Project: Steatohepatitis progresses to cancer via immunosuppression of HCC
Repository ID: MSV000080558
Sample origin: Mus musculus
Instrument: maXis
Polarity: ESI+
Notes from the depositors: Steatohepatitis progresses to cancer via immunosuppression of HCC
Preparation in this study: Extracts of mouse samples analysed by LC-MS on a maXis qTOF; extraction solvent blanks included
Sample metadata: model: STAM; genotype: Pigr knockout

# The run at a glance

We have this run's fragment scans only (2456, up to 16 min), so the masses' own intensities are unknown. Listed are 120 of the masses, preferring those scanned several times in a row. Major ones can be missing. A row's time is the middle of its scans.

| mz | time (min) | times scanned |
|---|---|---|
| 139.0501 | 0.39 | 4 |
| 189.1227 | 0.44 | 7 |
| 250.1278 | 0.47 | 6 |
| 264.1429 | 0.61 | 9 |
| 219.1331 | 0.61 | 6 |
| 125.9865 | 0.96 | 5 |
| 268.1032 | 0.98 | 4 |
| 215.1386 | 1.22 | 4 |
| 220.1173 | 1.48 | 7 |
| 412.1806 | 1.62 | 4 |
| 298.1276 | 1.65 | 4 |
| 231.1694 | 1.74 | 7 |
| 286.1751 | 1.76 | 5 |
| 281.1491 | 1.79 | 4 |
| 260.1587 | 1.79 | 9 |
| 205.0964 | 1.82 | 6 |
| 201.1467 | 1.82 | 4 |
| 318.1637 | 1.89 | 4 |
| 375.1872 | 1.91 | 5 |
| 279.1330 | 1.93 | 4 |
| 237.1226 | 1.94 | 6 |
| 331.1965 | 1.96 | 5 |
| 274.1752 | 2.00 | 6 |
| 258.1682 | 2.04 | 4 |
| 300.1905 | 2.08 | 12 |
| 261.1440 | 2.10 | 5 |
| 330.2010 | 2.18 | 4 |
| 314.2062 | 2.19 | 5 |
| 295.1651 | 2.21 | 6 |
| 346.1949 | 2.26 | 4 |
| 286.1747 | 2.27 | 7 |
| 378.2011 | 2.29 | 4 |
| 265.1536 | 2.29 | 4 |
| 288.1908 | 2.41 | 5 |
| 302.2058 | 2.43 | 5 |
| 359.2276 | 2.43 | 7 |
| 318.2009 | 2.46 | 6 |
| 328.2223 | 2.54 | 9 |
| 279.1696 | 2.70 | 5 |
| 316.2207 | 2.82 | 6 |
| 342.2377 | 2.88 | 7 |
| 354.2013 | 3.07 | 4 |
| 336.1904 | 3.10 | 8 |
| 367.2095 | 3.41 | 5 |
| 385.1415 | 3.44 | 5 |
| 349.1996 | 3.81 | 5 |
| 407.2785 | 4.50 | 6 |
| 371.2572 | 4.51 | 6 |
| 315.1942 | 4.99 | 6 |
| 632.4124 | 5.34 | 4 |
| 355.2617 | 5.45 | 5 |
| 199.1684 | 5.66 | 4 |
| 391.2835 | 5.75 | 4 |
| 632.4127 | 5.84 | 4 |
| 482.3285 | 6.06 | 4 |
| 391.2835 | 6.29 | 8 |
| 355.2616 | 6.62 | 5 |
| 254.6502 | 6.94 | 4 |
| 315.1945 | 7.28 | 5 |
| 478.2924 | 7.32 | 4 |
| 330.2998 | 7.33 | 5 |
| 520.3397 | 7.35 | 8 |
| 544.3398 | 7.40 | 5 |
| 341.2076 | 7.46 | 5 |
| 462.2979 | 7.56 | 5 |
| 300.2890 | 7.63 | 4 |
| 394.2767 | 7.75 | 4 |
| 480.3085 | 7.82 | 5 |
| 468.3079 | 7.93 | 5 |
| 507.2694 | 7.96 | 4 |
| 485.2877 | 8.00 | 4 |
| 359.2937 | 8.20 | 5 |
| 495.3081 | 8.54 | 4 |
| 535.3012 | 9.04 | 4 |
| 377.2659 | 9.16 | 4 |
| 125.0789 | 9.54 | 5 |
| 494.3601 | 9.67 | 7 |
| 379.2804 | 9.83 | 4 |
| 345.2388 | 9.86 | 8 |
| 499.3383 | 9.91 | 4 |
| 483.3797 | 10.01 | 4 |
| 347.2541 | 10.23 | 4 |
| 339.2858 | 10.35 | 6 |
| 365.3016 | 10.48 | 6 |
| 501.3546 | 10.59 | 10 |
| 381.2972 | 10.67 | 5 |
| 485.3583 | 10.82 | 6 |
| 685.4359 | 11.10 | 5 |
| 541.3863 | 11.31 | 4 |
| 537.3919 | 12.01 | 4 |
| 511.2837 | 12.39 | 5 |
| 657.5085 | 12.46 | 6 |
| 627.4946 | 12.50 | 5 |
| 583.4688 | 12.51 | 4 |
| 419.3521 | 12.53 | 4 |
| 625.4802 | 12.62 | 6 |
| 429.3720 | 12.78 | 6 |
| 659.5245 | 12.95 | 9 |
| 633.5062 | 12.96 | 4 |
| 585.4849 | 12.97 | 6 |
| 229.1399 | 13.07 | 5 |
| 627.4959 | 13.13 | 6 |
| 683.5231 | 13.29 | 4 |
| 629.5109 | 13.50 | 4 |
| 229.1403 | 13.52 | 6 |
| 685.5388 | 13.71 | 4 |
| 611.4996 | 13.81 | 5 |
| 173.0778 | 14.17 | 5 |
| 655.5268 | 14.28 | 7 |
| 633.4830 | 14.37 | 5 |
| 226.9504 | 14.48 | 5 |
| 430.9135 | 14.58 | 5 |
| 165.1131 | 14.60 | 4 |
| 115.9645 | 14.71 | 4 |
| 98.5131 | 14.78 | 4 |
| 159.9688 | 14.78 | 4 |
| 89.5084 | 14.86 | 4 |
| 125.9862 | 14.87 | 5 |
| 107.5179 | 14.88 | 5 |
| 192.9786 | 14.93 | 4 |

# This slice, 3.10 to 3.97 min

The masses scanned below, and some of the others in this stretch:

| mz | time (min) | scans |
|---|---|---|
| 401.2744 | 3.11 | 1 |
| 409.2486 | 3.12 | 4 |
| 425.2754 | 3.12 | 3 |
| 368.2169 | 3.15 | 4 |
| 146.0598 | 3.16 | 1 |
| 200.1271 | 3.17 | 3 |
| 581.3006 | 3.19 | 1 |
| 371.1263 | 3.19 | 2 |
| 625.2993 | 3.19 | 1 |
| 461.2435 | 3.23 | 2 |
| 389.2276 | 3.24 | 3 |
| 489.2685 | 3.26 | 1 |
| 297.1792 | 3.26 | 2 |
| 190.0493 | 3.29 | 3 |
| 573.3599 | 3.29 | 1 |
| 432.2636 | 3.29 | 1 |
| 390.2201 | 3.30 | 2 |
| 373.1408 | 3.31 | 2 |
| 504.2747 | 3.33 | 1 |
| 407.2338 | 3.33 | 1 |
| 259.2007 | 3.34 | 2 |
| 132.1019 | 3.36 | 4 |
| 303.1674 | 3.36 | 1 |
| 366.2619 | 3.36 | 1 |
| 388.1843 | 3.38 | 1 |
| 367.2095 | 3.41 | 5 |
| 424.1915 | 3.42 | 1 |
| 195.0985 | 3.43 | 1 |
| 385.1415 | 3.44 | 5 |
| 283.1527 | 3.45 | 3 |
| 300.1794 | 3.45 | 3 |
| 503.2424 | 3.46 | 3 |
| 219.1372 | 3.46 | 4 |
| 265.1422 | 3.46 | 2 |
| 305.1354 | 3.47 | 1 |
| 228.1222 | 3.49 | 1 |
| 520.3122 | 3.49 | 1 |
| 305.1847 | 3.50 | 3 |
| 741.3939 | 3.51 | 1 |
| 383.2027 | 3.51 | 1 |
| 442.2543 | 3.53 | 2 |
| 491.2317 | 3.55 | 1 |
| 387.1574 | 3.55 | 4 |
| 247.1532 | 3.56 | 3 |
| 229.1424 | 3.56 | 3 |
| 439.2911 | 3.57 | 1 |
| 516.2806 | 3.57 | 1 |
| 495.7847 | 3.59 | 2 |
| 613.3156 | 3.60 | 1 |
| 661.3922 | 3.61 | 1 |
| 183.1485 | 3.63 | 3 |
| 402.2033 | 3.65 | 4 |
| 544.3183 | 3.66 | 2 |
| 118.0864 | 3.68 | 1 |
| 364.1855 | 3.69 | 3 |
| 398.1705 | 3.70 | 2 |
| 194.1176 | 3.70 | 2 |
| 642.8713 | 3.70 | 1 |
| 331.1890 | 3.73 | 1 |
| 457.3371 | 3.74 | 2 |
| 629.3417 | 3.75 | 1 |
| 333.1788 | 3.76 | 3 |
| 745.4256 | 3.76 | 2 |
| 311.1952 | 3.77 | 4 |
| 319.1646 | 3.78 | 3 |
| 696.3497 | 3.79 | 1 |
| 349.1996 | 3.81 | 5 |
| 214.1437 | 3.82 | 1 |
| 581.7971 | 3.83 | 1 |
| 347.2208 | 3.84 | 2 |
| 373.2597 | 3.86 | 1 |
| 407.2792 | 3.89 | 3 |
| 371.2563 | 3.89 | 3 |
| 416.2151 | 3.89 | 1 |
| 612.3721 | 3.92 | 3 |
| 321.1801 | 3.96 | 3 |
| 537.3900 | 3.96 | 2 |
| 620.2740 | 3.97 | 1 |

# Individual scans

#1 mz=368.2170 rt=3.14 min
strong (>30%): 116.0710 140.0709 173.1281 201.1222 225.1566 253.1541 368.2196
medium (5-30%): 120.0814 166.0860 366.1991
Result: Ion C18H30N3O5+, likely [M+H]+ of C18H29N3O5; structure open.
Candidates for C18H29N3O5 [M+H]+, with the chance of each: CCC(C)C(NC(=O)C1CCCN1C(C)=O)C(=O)N1CCCC1C(=O)O (in silico) 0.09; CC(=O)N1CCCC1C(=O)NC(CC(C)C)C(=O)N1CCCC1C(=O)O (in silico) 0.08; other 0.83
Peak assignments: 368.2196: C18H30N3O5+ (precursor); 253.1541: C13H21N2O3+; 201.1222: C9H17N2O3+; 173.1281: C8H17N2O2+; 166.0860: C9H12NO2+; 140.0709: C7H10NO2+; 120.0814: C8H10N+; 116.0710: C5H10NO2+

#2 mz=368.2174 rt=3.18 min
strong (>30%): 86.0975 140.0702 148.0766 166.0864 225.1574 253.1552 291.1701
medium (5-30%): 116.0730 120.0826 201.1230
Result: Ion C18H30N3O5+, likely [M+H]+ of C18H29N3O5; structure open.
Candidates for C18H29N3O5 [M+H]+, with the chance of each: CCC(C)C(NC(=O)C1CCCN1C(C)=O)C(=O)N1CCCC1C(=O)O (in silico) 0.09; CC(=O)N1CCCC1C(=O)NC(CC(C)C)C(=O)N1CCCC1C(=O)O (in silico) 0.05; other 0.86
Peak assignments: 291.1701: C16H23N2O3+; 253.1552: C13H21N2O3+; 225.1574: C12H21N2O2+; 201.1230: C9H17N2O3+; 166.0864: C9H12NO2+; 140.0702: C7H10NO2+

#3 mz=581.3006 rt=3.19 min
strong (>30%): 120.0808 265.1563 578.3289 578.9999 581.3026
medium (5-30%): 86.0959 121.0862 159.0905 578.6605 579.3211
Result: By mass alone: 120.0808 C8H10N+, 86.0959 C5H12N+.

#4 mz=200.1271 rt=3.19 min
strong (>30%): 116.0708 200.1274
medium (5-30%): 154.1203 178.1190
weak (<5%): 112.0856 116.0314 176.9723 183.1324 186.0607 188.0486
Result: Ion C10H18NO3+, likely [M+H]+ of C10H17NO3; structure open. Likely class: Carboxylic acids and derivatives.
Peak assignments: 200.1274: C10H18NO3+ (precursor); 116.0708: C5H10NO2+

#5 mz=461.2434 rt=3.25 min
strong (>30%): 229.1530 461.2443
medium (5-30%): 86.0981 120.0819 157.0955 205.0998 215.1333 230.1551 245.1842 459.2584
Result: Ion C20H37N4O6S+, likely [M+H]+ of C20H36N4O6S; structure open. A better scan would help confirm this.
Peak assignments: 461.2443: C20H37N4O6S+ (precursor); 245.1842: C12H25N2O3+; 229.1530: C11H21N2O3+; 157.0955: C7H13N2O2+

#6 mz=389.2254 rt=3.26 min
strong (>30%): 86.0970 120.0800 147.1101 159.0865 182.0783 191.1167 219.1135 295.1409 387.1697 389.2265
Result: By mass alone: 86.0970 C5H12N+.

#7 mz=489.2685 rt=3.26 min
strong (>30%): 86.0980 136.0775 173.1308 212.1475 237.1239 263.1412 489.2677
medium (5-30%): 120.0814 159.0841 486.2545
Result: Tentative composition C25H37N4O6+. This ion alone may not settle the call.
Peak assignments: 489.2677: C25H37N4O6+ (precursor); 263.1412: C19H19O+; 237.1239: C12H17N2O3+; 173.1308: C13H17+; 120.0814: C8H10N+

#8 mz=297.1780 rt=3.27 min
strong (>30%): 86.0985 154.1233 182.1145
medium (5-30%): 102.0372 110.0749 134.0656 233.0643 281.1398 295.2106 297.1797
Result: Tentative composition C15H25N2O4+. A better scan would help confirm this. Some main peaks are unassigned, so the spectrum may be mixed.

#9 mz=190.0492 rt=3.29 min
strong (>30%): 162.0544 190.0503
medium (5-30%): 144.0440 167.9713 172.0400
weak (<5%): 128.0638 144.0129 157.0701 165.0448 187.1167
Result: Ion C10H8NO3+, likely [M+H]+ of C10H7NO3; structure open. A better scan would help confirm this.
Candidates for C10H7NO3 [M+H]+, with the chance of each: Kynurenic acid, O=C(O)c1cc(=O)c2ccccc2[nH]1 0.28; 8-hydroxy-2-quinolinecarboxylic acid, O=C(O)c1ccc2cccc(O)c2n1 0.08; other 0.64
Peak assignments: 190.0503: C10H8NO3+ (precursor); 172.0400: C10H6NO2+; 162.0544: C9H8NO2+; 144.0440: C9H6NO+

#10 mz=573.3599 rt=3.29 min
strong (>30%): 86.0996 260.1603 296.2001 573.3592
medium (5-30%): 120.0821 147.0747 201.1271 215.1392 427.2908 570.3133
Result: By mass alone: 147.0747 C5H11N2O3+.

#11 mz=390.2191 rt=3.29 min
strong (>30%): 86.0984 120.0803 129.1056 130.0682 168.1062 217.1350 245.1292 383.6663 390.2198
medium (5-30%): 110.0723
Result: By mass alone: 120.0803 C8H10N+.

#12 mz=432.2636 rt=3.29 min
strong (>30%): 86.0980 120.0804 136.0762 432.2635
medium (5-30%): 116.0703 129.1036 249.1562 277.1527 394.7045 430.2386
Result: By mass alone: 136.0762 C8H10NO+, 120.0804 C8H10N+, 116.0703 C5H10NO2+.

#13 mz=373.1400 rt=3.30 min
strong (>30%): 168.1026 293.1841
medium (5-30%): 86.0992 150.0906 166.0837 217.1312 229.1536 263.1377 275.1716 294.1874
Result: Losses from the precursor: SO3 to 293.1841.

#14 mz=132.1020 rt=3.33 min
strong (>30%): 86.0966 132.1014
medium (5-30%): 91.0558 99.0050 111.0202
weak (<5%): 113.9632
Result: Ion C6H14NO2+, likely [M+H]+ of C6H13NO2; structure open.
Candidates for C6H13NO2 [M+H]+, with the chance of each: Leucine, CC(C)CC(N)C(=O)O 0.36; Isoleucine, CCC(C)C(N)C(=O)O 0.03; other 0.61
Peak assignments: 132.1014: C6H14NO2+ (precursor); 86.0966: C5H12N+

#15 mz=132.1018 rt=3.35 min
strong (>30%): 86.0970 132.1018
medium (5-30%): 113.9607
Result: Ion C6H14NO2+, likely [M+H]+ of C6H13NO2; structure open.
Candidates for C6H13NO2 [M+H]+, with the chance of each: Leucine, CC(C)CC(N)C(=O)O 0.25; Isoleucine, CCC(C)C(N)C(=O)O 0.11; other 0.64
Peak assignments: 132.1018: C6H14NO2+ (precursor); 86.0970: C5H12N+

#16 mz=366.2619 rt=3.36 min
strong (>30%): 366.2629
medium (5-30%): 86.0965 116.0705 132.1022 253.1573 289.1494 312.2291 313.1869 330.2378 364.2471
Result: Losses from the precursor: 3 H2O to 312.2291. By mass alone: 132.1022 C6H14NO2+, 116.0705 C5H10NO2+, 86.0965 C5H12N+.

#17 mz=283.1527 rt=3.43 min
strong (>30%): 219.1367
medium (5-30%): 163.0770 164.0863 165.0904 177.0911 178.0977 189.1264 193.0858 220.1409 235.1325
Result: The ion is C15H23O5+.
Peak assignments: 235.1325: C14H19O3+; 219.1367: C14H19O2+; 193.0858: C11H13O3+; 189.1264: C13H17O+; 177.0911: C11H13O2+; 165.0904: C10H13O2+

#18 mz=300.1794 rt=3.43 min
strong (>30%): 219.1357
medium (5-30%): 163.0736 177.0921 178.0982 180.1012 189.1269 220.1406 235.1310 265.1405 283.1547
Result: Ion C15H26NO5+, likely [M+NH4]+ of C15H22O5; structure open.
Peak assignments: 283.1547: C15H23O5+; 265.1405: C15H21O4+; 235.1310: C14H19O3+; 219.1357: C14H19O2+; 189.1269: C13H17O+; 180.1012: C10H14NO2+; 163.0736: C10H11O2+

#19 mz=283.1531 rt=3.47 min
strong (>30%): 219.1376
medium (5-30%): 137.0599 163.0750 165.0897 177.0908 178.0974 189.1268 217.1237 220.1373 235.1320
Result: Appears at about the same time as scan 18, and the two masses fit one molecule, C15H22O5, as [M+NH4]+ there and [M+H]+ here. So this ion is probably C15H23O5+.
Peak assignments: 235.1320: C14H19O3+; 219.1376: C14H19O2+; 189.1268: C13H17O+; 177.0908: C11H13O2+; 165.0897: C10H13O2+; 163.0750: C10H11O2+; 137.0599: C8H9O2+

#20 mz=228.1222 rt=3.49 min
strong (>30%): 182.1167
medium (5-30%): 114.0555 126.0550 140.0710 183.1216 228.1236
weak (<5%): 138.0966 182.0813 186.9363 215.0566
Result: Ion C11H18NO4+, likely [M+H]+ of C11H17NO4; structure open.
Candidates for C11H17NO4 [M+H]+, with the chance of each: 2-(2,6-dioxopiperidin-1-yl)-4-methylpentanoic acid, CC(C)CC(C(=O)O)N1C(=O)CCCC1=O 0.14; 2-(2,6-dioxopiperidin-1-yl)-3-methylpentanoic acid, CCC(C)C(C(=O)O)N1C(=O)CCCC1=O 0.14; 2-(2,6-dioxopiperidin-1-yl)hexanoic acid, CCCCC(C(=O)O)N1C(=O)CCCC1=O 0.08; other 0.64
Peak assignments: 228.1236: C11H18NO4+ (precursor); 182.1167: C10H16NO2+; 140.0710: C7H10NO2+; 126.0550: C6H8NO2+; 114.0555: C5H8NO2+

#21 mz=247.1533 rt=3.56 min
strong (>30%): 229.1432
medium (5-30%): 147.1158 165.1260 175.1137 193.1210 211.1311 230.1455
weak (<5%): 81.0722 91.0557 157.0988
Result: The ion is C12H23O5+. This ion alone may not settle the call.
Peak assignments: 229.1432: C12H21O4+; 211.1311: C12H19O3+; 193.1210: C12H17O2+; 165.1260: C11H17O+; 147.1158: C11H15+

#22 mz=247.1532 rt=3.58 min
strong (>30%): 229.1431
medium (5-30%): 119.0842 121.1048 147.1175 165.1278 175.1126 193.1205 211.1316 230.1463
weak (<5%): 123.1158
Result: Ion C12H23O5+, likely [M+H]+ of C12H22O5; structure open.
Peak assignments: 229.1431: C12H21O4+; 211.1316: C12H19O3+; 193.1205: C12H17O2+; 175.1126: C12H15O+; 165.1278: C11H17O+; 147.1175: C11H15+; 123.1158: C9H15+; 119.0842: C9H11+

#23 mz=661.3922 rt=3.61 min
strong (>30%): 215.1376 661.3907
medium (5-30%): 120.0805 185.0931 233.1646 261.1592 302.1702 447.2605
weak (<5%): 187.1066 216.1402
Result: Ion C33H53N6O8+, likely [M+H]+ of C33H52N6O8; structure open. Likely class: Polypeptides.
Candidates for C33H52N6O8 [M+H]+, with the chance of each: CC(C)CC(NC(=O)C(N)Cc1ccccc1)C(=O)NC(C(=O)NC(CO)C(=O)N1CCCC1C(=O)NC(C(=O)O)C(C)C)C(C)C (in silico) 0.09; CCC(C)C(NC(=O)C(N)Cc1ccccc1)C(=O)NC(C(=O)NC(CO)C(=O)N1CCCC1C(=O)NC(C(=O)O)C(C)C)C(C)C (in silico) 0.05; other 0.86
Peak assignments: 661.3907: C33H53N6O8+ (precursor); 447.2605: C23H35N4O5+; 302.1702: C13H24N3O5+; 261.1592: C15H21N2O2+; 233.1646: C14H21N2O+; 215.1376: C10H19N2O3+; 187.1066: C8H15N2O3+; 120.0805: C8H10N+

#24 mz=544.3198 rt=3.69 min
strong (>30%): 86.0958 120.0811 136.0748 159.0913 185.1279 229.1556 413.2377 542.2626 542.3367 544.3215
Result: By mass alone: 120.0811 C8H10N+, 86.0958 C5H12N+.

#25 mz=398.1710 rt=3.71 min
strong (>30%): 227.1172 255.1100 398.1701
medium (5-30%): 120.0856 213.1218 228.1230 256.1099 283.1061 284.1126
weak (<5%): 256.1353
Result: Ion C21H24N3O5+, likely [M+H]+ of C21H23N3O5; structure open.
Candidates for C21H23N3O5 [M+H]+, with the chance of each: O=C(Cc1c[nH]c2ccccc12)C(=O)N1CCCC1C(=O)N1CCCC1C(=O)O (in silico) 0.21; other 0.79
Peak assignments: 398.1701: C21H24N3O5+ (precursor); 283.1061: C16H15N2O3+; 256.1099: C19H14N+; 227.1172: C14H15N2O+; 213.1218: C10H17N2O3+

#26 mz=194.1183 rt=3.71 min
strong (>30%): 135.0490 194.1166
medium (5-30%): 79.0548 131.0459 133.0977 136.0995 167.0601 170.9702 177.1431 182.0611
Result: Tentative composition C11H16NO2+. A better scan would help confirm this. Some main peaks are unassigned, so the spectrum may be mixed.

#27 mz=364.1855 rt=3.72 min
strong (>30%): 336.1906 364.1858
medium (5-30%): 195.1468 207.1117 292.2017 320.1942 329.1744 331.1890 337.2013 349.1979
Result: Tentative composition C18H26N3O5+. A better scan would help confirm this.
Peak assignments: 364.1858: C18H26N3O5+ (precursor); 336.1906: C17H26N3O4+; 320.1942: C17H26N3O3+; 292.2017: C16H26N3O2+; 207.1117: C11H15N2O2+

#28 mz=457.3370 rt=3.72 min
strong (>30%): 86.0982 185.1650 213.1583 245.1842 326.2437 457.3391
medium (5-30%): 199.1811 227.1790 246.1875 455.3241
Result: Ion C23H45N4O5+, likely [M+H]+ of C23H44N4O5; structure open.
Peak assignments: 457.3391: C23H45N4O5+ (precursor); 326.2437: C17H32N3O3+; 245.1842: C12H25N2O3+; 227.1790: C17H23+; 213.1583: C11H21N2O2+; 199.1811: C11H23N2O+; 185.1650: C10H21N2O+

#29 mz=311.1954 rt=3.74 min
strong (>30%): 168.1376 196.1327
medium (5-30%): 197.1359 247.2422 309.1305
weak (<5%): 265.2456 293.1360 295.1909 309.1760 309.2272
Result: Ion C16H27N2O4+, likely [M+H]+ of C16H26N2O4; structure open. A better scan would help confirm this.
Peak assignments: 196.1327: C11H18NO2+; 168.1376: C10H18NO+

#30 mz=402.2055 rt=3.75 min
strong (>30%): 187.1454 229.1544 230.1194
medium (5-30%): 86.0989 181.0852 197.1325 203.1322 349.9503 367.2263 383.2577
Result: Ion C18H32N3O5S+, likely [M+H]+ of C18H31N3O5S; structure open. A better scan would help confirm this.
Peak assignments: 230.1194: C11H20NO2S+; 229.1544: C11H21N2O3+; 197.1325: C15H17+; 181.0852: C10H13O3+

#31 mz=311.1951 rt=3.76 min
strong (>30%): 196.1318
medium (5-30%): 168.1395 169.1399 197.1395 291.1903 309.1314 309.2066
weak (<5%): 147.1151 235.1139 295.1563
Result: Ion C16H27N2O4+, likely [M+H]+ of C16H26N2O4; structure open. A better scan would help confirm this.
Peak assignments: 196.1318: C11H18NO2+; 147.1151: C11H15+

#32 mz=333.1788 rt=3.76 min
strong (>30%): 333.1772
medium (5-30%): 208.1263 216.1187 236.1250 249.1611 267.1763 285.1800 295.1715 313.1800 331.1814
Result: Elutes with scan 29, and together they fit one molecule, C16H26N2O4, as [M+H]+ there and [M+Na]+ here. The ion is then C16H26N2NaO4+.

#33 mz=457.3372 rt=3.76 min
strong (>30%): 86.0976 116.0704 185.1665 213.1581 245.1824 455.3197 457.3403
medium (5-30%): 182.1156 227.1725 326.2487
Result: Ion C23H45N4O5+, likely [M+H]+ of C23H44N4O5; structure open.

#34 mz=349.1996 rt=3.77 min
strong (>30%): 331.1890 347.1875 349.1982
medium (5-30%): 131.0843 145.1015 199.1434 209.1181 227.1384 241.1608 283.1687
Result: Tentative composition C20H29O5+.
Candidates for C20H28O5 [M+H]+, with the chance of each: Effusanin A, C=C1C(=O)C23CC1CCC2C12COC3(O)C(O)C1C(C)(C)CCC2O 0.08; CC1=CC2OC3(C)C4CC(O)C1C24CC(O)C1(O)C3C2OC2C1(C)C 0.04; other 0.88
Peak assignments: 349.1982: C20H29O5+ (precursor); 331.1890: C20H27O4+; 283.1687: C19H23O2+; 209.1181: C12H17O3+; 145.1015: C11H13+; 131.0843: C10H11+

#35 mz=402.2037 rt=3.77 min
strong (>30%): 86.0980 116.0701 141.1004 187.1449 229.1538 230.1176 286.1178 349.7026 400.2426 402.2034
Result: The ion is C18H32N3O5S+. A better scan would help confirm this.

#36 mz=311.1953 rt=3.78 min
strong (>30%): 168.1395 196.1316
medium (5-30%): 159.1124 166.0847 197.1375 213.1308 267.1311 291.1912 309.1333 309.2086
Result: Ion C16H27N2O4+, likely [M+H]+ of C16H26N2O4; structure open. A better scan would help confirm this.
Peak assignments: 267.1311: C13H19N2O4+; 196.1316: C11H18NO2+; 166.0847: C9H12NO2+; 159.1124: C7H15N2O2+

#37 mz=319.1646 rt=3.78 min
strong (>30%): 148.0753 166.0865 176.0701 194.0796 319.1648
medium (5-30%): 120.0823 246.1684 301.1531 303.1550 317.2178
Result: Ion C17H23N2O4+, likely [M+H]+ of C17H22N2O4; structure open.
Peak assignments: 319.1648: C17H23N2O4+ (precursor); 301.1531: C17H21N2O3+; 194.0796: C10H12NO3+; 176.0701: C10H10NO2+; 166.0865: C9H12NO2+; 148.0753: C9H10NO+

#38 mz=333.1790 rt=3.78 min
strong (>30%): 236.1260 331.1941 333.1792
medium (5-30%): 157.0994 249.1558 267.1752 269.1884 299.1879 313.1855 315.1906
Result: Comes out with scan 29, and the two masses fit one molecule, C16H26N2O4, as [M+H]+ there and [M+Na]+ here. The ion is then C16H26N2NaO4+.

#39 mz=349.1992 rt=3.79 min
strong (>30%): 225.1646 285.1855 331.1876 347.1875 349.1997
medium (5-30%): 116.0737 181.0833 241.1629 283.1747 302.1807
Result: The ion is C20H29O5+.

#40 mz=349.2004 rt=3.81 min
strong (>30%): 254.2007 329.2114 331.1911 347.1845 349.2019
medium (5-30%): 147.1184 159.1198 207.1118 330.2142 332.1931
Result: Tentative composition C20H29O5+.

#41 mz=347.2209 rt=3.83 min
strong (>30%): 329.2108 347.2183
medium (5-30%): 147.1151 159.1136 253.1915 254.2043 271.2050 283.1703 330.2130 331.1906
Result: The ion is C21H31O4+.
Peak assignments: 347.2183: C21H31O4+ (precursor); 331.1906: C20H27O4+; 329.2108: C21H29O3+; 283.1703: C19H23O2+; 271.2050: C19H27O+; 147.1151: C11H15+

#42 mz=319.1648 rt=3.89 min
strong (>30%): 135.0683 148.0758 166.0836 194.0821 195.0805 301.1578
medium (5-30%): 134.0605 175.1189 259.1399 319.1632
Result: Ion C17H23N2O4+, likely [M+H]+ of C17H22N2O4; structure open.
Candidates for C17H22N2O4 [M+H]+, with the chance of each: CCc1c(Cc2[nH]c(C(=O)O)c(C)c2CC)[nH]c(C(=O)O)c1C 0.21; other 0.79
Peak assignments: 319.1632: C17H23N2O4+ (precursor); 195.0805: C14H11O+; 194.0821: C10H12NO3+; 148.0758: C9H10NO+; 134.0605: C8H8NO+

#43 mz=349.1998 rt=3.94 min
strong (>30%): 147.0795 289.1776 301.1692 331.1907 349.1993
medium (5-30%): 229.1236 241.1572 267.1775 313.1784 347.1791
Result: The ion is C20H29O5+. Some main peaks are unassigned, so the spectrum may be mixed.

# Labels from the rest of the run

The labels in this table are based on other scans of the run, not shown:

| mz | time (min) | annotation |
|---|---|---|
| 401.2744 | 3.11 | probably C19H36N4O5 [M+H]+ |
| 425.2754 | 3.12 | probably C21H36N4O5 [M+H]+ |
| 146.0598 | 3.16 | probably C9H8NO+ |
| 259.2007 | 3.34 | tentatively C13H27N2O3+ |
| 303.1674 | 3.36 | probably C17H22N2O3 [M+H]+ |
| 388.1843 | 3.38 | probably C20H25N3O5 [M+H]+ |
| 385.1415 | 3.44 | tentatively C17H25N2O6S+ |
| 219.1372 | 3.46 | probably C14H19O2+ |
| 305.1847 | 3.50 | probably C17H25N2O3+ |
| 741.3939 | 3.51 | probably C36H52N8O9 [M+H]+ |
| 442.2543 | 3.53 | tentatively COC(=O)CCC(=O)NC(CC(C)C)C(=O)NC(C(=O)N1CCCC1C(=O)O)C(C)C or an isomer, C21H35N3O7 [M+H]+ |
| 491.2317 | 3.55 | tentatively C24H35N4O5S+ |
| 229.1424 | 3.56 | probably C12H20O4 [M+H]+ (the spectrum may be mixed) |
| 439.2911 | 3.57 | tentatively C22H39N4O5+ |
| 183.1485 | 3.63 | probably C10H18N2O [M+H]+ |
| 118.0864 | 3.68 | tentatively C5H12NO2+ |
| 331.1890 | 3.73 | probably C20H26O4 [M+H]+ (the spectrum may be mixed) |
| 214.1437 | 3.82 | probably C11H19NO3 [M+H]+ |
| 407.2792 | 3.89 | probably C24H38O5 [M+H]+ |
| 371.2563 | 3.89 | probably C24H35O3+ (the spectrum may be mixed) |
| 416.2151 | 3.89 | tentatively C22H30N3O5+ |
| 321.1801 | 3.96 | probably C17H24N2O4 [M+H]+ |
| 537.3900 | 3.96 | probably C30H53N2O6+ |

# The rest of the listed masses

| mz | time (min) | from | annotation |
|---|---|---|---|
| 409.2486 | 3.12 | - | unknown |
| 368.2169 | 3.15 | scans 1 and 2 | probably C18H29N3O5 [M+H]+ |
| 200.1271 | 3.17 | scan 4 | probably C10H17NO3 [M+H]+ |
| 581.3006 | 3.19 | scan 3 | unknown |
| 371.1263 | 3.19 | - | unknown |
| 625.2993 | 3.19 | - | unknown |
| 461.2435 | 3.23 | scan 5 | probably C20H36N4O6S [M+H]+ |
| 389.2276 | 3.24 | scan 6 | unknown |
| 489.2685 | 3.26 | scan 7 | tentatively C25H37N4O6+ |
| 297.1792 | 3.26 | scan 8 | tentatively C15H25N2O4+ (the spectrum may be mixed) |
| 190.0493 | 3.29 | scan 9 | probably C10H7NO3 [M+H]+ |
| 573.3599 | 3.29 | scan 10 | unknown |
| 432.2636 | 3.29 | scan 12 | unknown |
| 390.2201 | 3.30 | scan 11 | unknown |
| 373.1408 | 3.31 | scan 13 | unknown |
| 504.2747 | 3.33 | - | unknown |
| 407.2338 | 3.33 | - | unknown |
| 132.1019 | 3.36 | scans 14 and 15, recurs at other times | probably C6H13NO2 [M+H]+ (perhaps background, or a peak's tail) |
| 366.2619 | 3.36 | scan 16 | unknown |
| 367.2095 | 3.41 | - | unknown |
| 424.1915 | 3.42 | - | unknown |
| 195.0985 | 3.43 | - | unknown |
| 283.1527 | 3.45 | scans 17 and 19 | probably C15H22O5 [M+H]+ |
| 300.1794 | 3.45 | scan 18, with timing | probably [M+NH4]+ of the molecule that gives 283.1527 (C15H22O5) |
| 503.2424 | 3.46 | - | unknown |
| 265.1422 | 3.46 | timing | probably [M+H-H2O]+ of the molecule that gives 283.1527 (C15H22O5) |
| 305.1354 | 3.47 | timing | probably [M+Na]+ of the molecule that gives 283.1527 (C15H22O5) |
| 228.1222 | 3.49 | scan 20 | probably C11H17NO4 [M+H]+ |
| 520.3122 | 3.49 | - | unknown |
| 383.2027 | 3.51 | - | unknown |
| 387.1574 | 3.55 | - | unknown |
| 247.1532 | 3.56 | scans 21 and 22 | probably C12H22O5 [M+H]+ |
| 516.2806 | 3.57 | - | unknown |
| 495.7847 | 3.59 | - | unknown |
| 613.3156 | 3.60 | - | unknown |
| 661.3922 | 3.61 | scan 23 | probably C33H52N6O8 [M+H]+ |
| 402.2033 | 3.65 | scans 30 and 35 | probably C18H31N3O5S [M+H]+ |
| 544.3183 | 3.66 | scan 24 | unknown |
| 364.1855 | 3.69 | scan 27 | tentatively C18H26N3O5+ |
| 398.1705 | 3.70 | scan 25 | probably C21H23N3O5 [M+H]+ |
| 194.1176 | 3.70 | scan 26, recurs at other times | tentatively C11H16NO2+ (the spectrum may be mixed) (perhaps background, or a peak's tail) |
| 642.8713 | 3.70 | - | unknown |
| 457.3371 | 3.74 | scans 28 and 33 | probably C23H44N4O5 [M+H]+ |
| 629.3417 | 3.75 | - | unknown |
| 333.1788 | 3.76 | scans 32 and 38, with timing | probably [M+Na]+ of the molecule that gives 311.1952 (C16H26N2O4) |
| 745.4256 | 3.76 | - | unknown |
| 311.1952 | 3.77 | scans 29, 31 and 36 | probably C16H26N2O4 [M+H]+ |
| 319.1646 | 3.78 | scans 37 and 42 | probably C17H22N2O4 [M+H]+ |
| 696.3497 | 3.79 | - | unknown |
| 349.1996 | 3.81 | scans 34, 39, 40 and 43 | tentatively C20H29O5+ |
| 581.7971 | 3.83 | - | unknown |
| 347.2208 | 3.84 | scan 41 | C21H31O4+ |
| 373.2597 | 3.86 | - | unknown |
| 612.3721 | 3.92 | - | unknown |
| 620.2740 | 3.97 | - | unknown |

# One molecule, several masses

- At 3.45 min, 4 masses probably come from one molecule, C15H22O5: 283.1527 [M+H]+, 305.1354 [M+Na]+, 300.1794 [M+NH4]+ and 265.1422 [M+H-H2O]+.
- At 3.77 min, 2 masses probably come from one molecule, C16H26N2O4: 311.1952 [M+H]+ and 333.1788 [M+Na]+.